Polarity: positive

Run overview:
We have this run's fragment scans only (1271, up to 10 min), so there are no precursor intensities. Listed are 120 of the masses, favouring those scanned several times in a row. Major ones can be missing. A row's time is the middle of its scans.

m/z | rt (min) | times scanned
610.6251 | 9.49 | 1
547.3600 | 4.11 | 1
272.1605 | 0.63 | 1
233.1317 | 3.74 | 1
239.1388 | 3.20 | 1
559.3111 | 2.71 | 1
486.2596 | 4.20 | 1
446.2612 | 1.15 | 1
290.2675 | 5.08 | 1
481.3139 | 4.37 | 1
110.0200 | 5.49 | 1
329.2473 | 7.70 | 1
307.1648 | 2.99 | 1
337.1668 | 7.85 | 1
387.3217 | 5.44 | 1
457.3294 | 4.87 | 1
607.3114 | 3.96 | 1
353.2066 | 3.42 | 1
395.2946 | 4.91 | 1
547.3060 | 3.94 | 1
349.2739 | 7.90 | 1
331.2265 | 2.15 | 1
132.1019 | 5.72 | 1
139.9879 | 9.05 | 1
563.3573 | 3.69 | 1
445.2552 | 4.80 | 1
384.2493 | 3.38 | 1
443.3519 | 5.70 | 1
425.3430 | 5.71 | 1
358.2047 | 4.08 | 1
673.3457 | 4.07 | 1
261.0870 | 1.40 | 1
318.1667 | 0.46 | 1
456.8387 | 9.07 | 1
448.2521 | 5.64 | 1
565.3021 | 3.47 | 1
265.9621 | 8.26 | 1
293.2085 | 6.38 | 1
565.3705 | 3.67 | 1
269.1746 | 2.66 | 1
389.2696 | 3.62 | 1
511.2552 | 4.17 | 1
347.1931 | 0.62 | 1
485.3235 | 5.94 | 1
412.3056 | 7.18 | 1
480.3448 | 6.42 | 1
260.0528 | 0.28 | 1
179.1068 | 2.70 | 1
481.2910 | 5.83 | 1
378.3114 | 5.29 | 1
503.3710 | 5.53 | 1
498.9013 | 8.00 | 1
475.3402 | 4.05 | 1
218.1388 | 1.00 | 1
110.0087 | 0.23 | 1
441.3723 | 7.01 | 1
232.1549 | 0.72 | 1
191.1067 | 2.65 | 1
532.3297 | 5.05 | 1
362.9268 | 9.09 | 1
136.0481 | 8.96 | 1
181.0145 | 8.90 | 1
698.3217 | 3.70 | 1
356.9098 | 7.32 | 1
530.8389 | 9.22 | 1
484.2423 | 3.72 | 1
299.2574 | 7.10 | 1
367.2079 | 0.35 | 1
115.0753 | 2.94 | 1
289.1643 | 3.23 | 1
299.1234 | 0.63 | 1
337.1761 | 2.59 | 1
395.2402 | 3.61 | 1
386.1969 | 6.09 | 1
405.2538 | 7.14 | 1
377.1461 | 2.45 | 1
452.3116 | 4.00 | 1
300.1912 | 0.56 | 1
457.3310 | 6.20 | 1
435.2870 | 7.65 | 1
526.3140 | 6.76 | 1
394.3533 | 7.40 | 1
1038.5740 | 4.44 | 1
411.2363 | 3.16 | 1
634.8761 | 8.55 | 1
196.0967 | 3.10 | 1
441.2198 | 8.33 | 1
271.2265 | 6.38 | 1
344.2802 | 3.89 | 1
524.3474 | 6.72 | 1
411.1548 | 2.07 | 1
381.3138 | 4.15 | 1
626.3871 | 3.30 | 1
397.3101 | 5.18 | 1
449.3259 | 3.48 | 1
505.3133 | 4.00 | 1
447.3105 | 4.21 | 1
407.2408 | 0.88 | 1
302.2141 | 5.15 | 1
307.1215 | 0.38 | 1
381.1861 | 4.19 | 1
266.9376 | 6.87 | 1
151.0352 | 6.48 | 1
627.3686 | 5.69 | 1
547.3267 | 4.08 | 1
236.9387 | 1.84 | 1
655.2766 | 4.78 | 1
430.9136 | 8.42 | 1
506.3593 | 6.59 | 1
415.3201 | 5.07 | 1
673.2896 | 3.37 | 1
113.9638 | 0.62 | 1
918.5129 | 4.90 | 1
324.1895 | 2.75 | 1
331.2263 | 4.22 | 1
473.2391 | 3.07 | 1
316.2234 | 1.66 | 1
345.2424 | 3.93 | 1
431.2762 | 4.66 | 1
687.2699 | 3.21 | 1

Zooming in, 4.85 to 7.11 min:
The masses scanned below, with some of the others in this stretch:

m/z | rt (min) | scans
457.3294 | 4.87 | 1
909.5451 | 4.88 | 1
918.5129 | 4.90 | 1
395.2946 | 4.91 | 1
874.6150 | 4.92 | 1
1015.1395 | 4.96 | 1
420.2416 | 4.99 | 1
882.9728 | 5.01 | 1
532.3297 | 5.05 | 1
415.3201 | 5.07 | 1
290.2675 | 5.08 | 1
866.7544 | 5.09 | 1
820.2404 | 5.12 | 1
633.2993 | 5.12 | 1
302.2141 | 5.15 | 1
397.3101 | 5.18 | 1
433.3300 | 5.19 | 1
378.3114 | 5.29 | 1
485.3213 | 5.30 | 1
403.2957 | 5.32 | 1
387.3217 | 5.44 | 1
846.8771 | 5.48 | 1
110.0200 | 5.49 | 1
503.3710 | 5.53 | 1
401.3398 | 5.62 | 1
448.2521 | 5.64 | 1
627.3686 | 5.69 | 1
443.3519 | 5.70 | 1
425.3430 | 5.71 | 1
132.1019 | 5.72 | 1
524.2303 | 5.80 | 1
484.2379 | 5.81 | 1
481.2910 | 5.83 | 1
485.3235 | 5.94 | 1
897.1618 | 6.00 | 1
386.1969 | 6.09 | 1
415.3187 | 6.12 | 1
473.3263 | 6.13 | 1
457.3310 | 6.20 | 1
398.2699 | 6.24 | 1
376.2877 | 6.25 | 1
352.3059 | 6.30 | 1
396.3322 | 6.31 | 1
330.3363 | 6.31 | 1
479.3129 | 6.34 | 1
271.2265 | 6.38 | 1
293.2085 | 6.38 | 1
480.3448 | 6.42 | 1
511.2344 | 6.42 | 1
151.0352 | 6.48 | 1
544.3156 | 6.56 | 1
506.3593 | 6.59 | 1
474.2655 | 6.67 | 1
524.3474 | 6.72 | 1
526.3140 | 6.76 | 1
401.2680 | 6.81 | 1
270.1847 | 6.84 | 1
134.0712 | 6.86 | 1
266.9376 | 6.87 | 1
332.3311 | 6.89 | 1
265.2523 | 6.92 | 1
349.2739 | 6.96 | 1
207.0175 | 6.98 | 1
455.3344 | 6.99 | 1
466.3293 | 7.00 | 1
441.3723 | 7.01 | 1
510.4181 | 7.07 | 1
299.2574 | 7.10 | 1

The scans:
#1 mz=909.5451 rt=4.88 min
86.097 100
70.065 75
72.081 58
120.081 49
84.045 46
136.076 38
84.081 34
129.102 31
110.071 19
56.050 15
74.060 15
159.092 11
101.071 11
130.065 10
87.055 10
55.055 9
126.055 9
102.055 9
Low-mass fragments fit 159.092 C10H11N2+, 136.076 C8H10NO+, 130.065 C9H8N+, 129.102 C6H13N2O+, 126.055 C6H8NO2+, 120.081 C8H10N+, 110.071 C5H8N3+, 102.055 C4H8NO2+, 101.071 C4H9N2O+, 87.055 C3H7N2O+, 86.097 C5H12N+, 84.081 C5H10N+, 84.045 C4H6NO+, 74.060 C3H8NO+, 72.081 C4H10N+, 70.065 C4H8N+, 56.050 C3H6N+, 55.055 C4H7+.

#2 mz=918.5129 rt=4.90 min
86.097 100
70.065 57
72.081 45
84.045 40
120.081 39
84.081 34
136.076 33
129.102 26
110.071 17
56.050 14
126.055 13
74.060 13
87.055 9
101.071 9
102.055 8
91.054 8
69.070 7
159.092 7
Low-mass fragments fit 159.092 C10H11N2+, 136.076 C8H10NO+, 129.102 C6H13N2O+, 126.055 C6H8NO2+, 120.081 C8H10N+, 110.071 C5H8N3+, 102.055 C4H8NO2+, 101.071 C4H9N2O+, 91.054 C7H7+, 87.055 C3H7N2O+, 86.097 C5H12N+, 84.081 C5H10N+, 84.045 C4H6NO+, 74.060 C3H8NO+, 72.081 C4H10N+, 70.065 C4H8N+, 69.070 C5H9+, 56.050 C3H6N+.

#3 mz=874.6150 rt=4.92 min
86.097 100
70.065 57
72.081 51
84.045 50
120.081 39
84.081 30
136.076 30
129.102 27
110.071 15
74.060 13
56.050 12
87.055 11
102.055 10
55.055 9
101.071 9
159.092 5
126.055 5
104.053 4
Low-mass fragments fit 136.076 C8H10NO+, 129.102 C6H13N2O+, 120.081 C8H10N+, 110.071 C5H8N3+, 102.055 C4H8NO2+, 101.071 C4H9N2O+, 87.055 C3H7N2O+, 86.097 C5H12N+, 84.081 C5H10N+, 84.045 C4H6NO+, 74.060 C3H8NO+, 72.081 C4H10N+, 70.065 C4H8N+, 56.050 C3H6N+, 55.055 C4H7+.

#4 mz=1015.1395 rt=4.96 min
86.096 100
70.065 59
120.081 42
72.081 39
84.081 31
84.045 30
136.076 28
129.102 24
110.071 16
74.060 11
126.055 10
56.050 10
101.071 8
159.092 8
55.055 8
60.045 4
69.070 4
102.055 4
Low-mass fragments fit 159.092 C10H11N2+, 136.076 C8H10NO+, 129.102 C6H13N2O+, 126.055 C6H8NO2+, 120.081 C8H10N+, 110.071 C5H8N3+, 101.071 C4H9N2O+, 86.096 C5H12N+, 84.081 C5H10N+, 84.045 C4H6NO+, 74.060 C3H8NO+, 72.081 C4H10N+, 70.065 C4H8N+, 56.050 C3H6N+, 55.055 C4H7+.

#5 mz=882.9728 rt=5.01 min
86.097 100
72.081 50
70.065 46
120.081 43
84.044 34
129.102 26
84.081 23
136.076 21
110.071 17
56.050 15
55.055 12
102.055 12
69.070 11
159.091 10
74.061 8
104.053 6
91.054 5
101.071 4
Low-mass fragments fit 159.091 C10H11N2+, 136.076 C8H10NO+, 129.102 C6H13N2O+, 120.081 C8H10N+, 110.071 C5H8N3+, 102.055 C4H8NO2+, 91.054 C7H7+, 86.097 C5H12N+, 84.081 C5H10N+, 84.044 C4H6NO+, 74.061 C3H8NO+, 72.081 C4H10N+, 70.065 C4H8N+, 69.070 C5H9+, 56.050 C3H6N+, 55.055 C4H7+.

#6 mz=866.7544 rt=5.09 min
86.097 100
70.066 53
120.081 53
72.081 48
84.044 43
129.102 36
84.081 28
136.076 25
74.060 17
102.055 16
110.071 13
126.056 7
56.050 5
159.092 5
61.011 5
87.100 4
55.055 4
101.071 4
Low-mass fragments fit 159.092 C10H11N2+, 136.076 C8H10NO+, 129.102 C6H13N2O+, 126.056 C6H8NO2+, 120.081 C8H10N+, 110.071 C5H8N3+, 102.055 C4H8NO2+, 86.097 C5H12N+, 84.081 C5H10N+, 84.044 C4H6NO+, 74.060 C3H8NO+, 72.081 C4H10N+, 70.066 C4H8N+, 56.050 C3H6N+.

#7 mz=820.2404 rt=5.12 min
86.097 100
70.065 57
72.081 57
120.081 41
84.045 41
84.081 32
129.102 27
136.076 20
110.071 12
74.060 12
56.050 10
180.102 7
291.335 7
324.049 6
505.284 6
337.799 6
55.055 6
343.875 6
Low-mass fragments fit 136.076 C8H10NO+, 129.102 C6H13N2O+, 120.081 C8H10N+, 110.071 C5H8N3+, 86.097 C5H12N+, 84.081 C5H10N+, 84.045 C4H6NO+, 74.060 C3H8NO+, 72.081 C4H10N+, 70.065 C4H8N+, 56.050 C3H6N+, 55.055 C4H7+.

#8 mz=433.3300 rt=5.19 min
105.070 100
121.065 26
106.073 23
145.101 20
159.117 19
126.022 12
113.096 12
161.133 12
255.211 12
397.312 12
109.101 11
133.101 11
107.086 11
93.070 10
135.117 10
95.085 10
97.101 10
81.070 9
Ion formula probably C27H45O4+. Confidence 0.84. Class: Steroids and steroid derivatives.
Ranked candidates for C27H44O4 [M+H]+: 11% Calcitetrol, C=C1C(=CC=C2CCCC3(C)C2CCC3C(C)CCC(O)C(C)(C)O)CC(O)CC1O | 6% 1alpha,23S,25-trihydroxycholecalciferol, C=C1C(=CC=C2CCCC3(C)C2CCC3C(C)CC(O)CC(C)(C)O)CC(O)CC1O | 83% not listed
Peak formulas, by exact mass: 81.070 = C6H9+ | 93.070 = C7H9+ | 95.085 = C7H11+ | 97.101 = C7H13+ | 105.070 = C8H9+ | 107.086 = C8H11+ | 109.101 = C8H13+ | 113.096 = C7H13O+ | 121.065 = C8H9O+ | 133.101 = C10H13+ | 135.117 = C10H15+ | 145.101 = C11H13+ | 159.117 = C12H15+ | 161.133 = C12H17+ | 255.211 = C19H27+

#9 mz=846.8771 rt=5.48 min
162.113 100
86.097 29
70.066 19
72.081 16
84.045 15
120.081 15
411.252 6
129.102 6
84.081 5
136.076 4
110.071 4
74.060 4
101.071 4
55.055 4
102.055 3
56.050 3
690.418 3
Low-mass fragments fit 162.113 C7H16NO3+, 129.102 C6H13N2O+, 120.081 C8H10N+, 86.097 C5H12N+, 84.045 C4H6NO+, 72.081 C4H10N+, 70.066 C4H8N+.

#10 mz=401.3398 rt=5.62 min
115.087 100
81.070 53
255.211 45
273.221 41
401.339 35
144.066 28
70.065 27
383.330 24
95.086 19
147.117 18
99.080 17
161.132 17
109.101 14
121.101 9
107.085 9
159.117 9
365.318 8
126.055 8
Mass differences fit H2O to 383.330. Low-mass fragments fit 161.132 C12H17+, 159.117 C12H15+, 147.117 C11H15+, 144.066 C6H10NO3+, 126.055 C6H8NO2+, 121.101 C9H13+, 115.087 C5H11N2O+, 109.101 C8H13+, 107.085 C8H11+, 99.080 C6H11O+, 95.086 C7H11+, 81.070 C6H9+, 70.065 C4H8N+.

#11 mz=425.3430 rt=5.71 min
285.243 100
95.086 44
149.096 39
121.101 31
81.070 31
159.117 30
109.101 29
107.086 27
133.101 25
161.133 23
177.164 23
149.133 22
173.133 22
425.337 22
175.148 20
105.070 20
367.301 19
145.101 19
The ion is C29H45O2+. Confidence 1.00.
Peak formulas, by exact mass: 81.070 = C6H9+ | 95.086 = C7H11+ | 105.070 = C8H9+ | 107.086 = C8H11+ | 109.101 = C8H13+ | 121.101 = C9H13+ | 133.101 = C10H13+ | 145.101 = C11H13+ | 149.096 = C10H13O+ | 149.133 = C11H17+ | 159.117 = C12H15+ | 161.133 = C12H17+ | 173.133 = C13H17+ | 175.148 = C13H19+ | 177.164 = C13H21+ | 367.301 = C26H39O+ (C3H6O lost) | 425.337 = precursor

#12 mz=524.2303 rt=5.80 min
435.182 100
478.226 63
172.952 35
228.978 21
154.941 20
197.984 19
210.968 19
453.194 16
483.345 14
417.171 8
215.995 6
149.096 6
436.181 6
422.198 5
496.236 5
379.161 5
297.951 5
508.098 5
Mass differences fit CH2O2 to 478.226. Low-mass fragments fit 149.096 C10H13O+.

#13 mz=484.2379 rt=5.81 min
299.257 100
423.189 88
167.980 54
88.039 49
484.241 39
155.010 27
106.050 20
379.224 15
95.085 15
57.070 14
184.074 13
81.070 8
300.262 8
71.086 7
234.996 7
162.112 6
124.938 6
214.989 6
Low-mass fragments fit 106.050 C3H8NO3+, 95.085 C7H11+, 88.039 C3H6NO2+, 81.070 C6H9+, 71.086 C5H11+, 57.070 C4H9+.

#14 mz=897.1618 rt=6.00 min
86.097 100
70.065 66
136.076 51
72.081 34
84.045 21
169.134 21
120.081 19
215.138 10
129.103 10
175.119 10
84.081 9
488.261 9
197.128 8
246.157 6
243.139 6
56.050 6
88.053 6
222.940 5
Low-mass fragments fit 169.134 C9H17N2O+, 136.076 C8H10NO+, 129.103 C6H13N2O+, 120.081 C8H10N+, 86.097 C5H12N+, 84.081 C5H10N+, 84.045 C4H6NO+, 72.081 C4H10N+, 70.065 C4H8N+, 56.050 C3H6N+.

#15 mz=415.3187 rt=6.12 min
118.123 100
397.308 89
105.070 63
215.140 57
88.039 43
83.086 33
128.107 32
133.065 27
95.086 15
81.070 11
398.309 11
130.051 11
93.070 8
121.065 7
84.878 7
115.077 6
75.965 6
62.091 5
Mass differences fit H2O to 397.308. Low-mass fragments fit 130.051 C5H8NO3+, 128.107 C7H14NO+, 121.065 C8H9O+, 118.123 C6H16NO+, 105.070 C8H9+, 95.086 C7H11+, 93.070 C7H9+, 88.039 C3H6NO2+, 83.086 C6H11+, 81.070 C6H9+.

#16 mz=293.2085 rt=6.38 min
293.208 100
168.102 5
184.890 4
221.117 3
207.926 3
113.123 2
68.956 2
The ion is C16H30NaO3+. Another ion of the same compound would help confirm this.

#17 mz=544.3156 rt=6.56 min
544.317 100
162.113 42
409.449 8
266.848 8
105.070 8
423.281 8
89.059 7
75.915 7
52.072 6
Probably LPC O-18:2, C26H52NO6P, as [M+K]+. Another ion of the same compound would help confirm this. Confidence 0.82.
Peak formulas, by exact mass: 105.070 = C8H9+ | 162.113 = C7H16NO3+ | 544.317 = precursor

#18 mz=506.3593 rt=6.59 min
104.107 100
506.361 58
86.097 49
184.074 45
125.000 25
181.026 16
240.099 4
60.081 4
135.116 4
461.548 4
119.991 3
Elutes with scan 17, and together they fit one molecule, C26H52NO6P, as [M+K]+ there and [M+H]+ here. [M+H]+ of LPC O-18:2, C26H52NO6P. Confidence 0.93.
Peak formulas, by exact mass: 86.097 = C5H12N+ | 104.107 = C5H14NO+ | 125.000 = C2H6O4P+ | 181.026 = C5H10O5P+ | 184.074 = C5H15NO4P+ | 240.099 = C8H19NO5P+ | 506.361 = precursor

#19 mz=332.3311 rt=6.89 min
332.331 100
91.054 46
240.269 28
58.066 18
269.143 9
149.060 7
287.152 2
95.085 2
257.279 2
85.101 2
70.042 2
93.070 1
[M]+ of C23H42N: Benzyl-dimethyl-tetradecylammonium, CCCCCCCCCCCCCC[N+](C)(C)Cc1ccccc1, or an isomer much like it. Confidence 0.93. Class: Benzene and substituted derivatives.
Peak formulas, by exact mass: 58.066 = C3H8N+ | 91.054 = C7H7+ | 95.085 = C7H11+ | 240.269 = C16H34N+ (C7H8 lost) | 332.331 = precursor

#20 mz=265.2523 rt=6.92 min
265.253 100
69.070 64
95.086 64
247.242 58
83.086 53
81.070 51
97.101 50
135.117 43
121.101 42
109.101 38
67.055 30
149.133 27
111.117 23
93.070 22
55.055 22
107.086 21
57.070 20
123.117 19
The ion is C18H33O+. Confidence 1.00.
Peak formulas, by exact mass: 55.055 = C4H7+ | 57.070 = C4H9+ | 67.055 = C5H7+ | 69.070 = C5H9+ | 81.070 = C6H9+ | 83.086 = C6H11+ | 93.070 = C7H9+ | 95.086 = C7H11+ | 97.101 = C7H13+ | 107.086 = C8H11+ | 109.101 = C8H13+ | 111.117 = C8H15+ | 121.101 = C9H13+ | 123.117 = C9H15+ | 135.117 = C10H15+ | 149.133 = C11H17+ | 247.242 = C18H31+ (H2O lost) | 265.253 = precursor

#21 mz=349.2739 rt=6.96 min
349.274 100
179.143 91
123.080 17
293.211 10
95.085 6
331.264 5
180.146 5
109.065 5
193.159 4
The ion is C22H37O3+. Confidence 1.00.
Peak formulas, by exact mass: 95.085 = C7H11+ | 109.065 = C7H9O+ | 123.080 = C8H11O+ | 179.143 = C12H19O+ | 193.159 = C13H21O+ | 293.211 = C18H29O3+ (C4H8 lost) | 331.264 = C22H35O2+ (H2O lost) | 349.274 = precursor

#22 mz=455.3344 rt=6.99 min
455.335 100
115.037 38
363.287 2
Likely formula C24H48O6 ([M+Na]+, ion C24H48NaO6+). Confidence 0.99. Class: Fatty Acyls.
Peak formulas, by exact mass: 115.037 = C3H8NaO3+ | 363.287 = C21H40NaO3+ (C3H8O3 lost) | 455.335 = precursor

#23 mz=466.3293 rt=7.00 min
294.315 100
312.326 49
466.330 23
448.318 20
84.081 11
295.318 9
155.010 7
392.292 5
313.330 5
Likely formula C23H48NO6P ([M+H]+, ion C23H49NO6P+). Confidence 0.95.
Peak formulas, by exact mass: 84.081 = C5H10N+ | 155.010 = C3H8O5P+ | 294.315 = C20H40N+ | 312.326 = C20H42NO+ | 392.292 = C20H43NO4P+ (C3H6O2 lost) | 448.318 = C23H47NO5P+ (H2O lost) | 466.330 = precursor

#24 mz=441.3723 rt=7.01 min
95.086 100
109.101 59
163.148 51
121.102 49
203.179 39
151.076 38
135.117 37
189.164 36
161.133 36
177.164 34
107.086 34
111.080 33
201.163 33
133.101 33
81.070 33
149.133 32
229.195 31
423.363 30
The ion is C30H49O2+. Confidence 1.00.
Peak formulas, by exact mass: 81.070 = C6H9+ | 95.086 = C7H11+ | 107.086 = C8H11+ | 109.101 = C8H13+ | 111.080 = C7H11O+ | 121.102 = C9H13+ | 133.101 = C10H13+ | 135.117 = C10H15+ | 149.133 = C11H17+ | 151.076 = C9H11O2+ | 161.133 = C12H17+ | 163.148 = C12H19+ | 177.164 = C13H21+ | 189.164 = C14H21+ | 201.163 = C15H21+ | 203.179 = C15H23+ | 229.195 = C17H25+ | 423.363 = C30H47O+ (H2O lost)

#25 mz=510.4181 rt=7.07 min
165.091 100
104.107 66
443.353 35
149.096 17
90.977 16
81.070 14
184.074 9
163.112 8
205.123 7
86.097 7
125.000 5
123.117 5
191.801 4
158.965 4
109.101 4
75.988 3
Low-mass fragments fit 163.112 C11H15O+, 149.096 C10H13O+, 104.107 C5H14NO+, 86.097 C5H12N+, 81.070 C6H9+.

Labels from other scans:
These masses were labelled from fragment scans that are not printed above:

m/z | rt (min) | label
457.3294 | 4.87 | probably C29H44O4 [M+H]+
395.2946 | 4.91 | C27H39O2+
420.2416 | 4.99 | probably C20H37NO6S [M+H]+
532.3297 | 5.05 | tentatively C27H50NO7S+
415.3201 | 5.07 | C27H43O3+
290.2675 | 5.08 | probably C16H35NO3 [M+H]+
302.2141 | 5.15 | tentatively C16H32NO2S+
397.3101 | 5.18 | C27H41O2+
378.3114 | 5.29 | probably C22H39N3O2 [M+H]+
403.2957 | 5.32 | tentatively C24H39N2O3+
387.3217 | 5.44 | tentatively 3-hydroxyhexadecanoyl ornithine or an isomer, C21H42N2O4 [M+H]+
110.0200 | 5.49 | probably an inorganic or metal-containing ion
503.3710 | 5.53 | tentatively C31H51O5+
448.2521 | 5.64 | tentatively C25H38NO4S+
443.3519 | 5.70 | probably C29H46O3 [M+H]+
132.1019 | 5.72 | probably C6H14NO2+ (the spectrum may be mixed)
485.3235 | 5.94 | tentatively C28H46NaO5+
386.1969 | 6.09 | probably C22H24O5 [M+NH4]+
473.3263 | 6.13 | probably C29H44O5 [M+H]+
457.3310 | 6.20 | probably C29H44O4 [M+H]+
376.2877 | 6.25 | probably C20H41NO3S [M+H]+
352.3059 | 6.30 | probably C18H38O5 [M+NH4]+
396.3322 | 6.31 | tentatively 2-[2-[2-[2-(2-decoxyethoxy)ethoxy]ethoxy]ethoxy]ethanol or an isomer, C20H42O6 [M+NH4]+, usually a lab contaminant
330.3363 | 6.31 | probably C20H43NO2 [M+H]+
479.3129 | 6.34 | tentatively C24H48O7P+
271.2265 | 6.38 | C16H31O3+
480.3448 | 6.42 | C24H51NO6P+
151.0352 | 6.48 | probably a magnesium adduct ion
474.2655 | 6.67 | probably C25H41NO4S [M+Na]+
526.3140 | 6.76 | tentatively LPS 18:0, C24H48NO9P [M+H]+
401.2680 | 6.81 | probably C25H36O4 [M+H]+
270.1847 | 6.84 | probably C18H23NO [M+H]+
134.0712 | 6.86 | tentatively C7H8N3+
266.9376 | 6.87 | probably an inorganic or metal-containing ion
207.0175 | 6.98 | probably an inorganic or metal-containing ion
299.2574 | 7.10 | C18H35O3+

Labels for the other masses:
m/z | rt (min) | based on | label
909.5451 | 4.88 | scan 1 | unassigned
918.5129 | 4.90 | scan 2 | unassigned
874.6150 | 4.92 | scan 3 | unassigned
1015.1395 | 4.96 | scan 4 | unassigned
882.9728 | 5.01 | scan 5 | unassigned
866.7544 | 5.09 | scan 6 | unassigned
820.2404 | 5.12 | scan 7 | unassigned
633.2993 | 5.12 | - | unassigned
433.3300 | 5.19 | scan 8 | tentatively C27H45O4+
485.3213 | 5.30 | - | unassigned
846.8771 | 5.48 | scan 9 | unassigned
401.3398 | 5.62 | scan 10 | unassigned
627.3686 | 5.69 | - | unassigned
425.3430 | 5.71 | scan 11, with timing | probably [M+H-H2O]+ of the molecule that gives 443.3519 (C29H46O3)
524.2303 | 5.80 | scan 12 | unassigned
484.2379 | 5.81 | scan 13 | unassigned
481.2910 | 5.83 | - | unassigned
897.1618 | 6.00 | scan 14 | unassigned
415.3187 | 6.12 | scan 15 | unassigned
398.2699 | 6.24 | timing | probably [M+Na]+ of the molecule that gives 376.2877 (C20H41NO3S)
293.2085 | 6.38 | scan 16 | probably C16H30NaO3+
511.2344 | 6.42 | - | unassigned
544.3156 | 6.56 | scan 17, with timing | probably [M+K]+ of the molecule that gives 506.3593 (LPC O-18:2)
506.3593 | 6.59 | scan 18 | LPC O-18:2, C26H52NO6P [M+H]+
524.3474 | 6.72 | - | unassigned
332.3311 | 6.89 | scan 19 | Benzyl-dimethyl-tetradecylammonium or an isomer, C23H42N [M]+, usually a lab contaminant
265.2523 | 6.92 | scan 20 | C18H33O+
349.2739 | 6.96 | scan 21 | C22H37O3+
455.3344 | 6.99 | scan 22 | probably C24H48O6 [M+Na]+
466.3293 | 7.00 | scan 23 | probably C23H48NO6P [M+H]+
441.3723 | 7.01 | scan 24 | C30H49O2+
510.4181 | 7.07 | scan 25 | unassigned

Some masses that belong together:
- At 5.70 min, 2 masses probably come from one molecule, C29H46O3: 443.3519 [M+H]+ and 425.3430 [M+H-H2O]+.
- At 6.25 min, 2 masses probably come from one molecule, C20H41NO3S: 376.2877 [M+H]+ and 398.2699 [M+Na]+.
- At 6.59 min, 2 masses probably come from one molecule, LPC O-18:2 (C26H52NO6P): 506.3593 [M+H]+ and 544.3156 [M+K]+.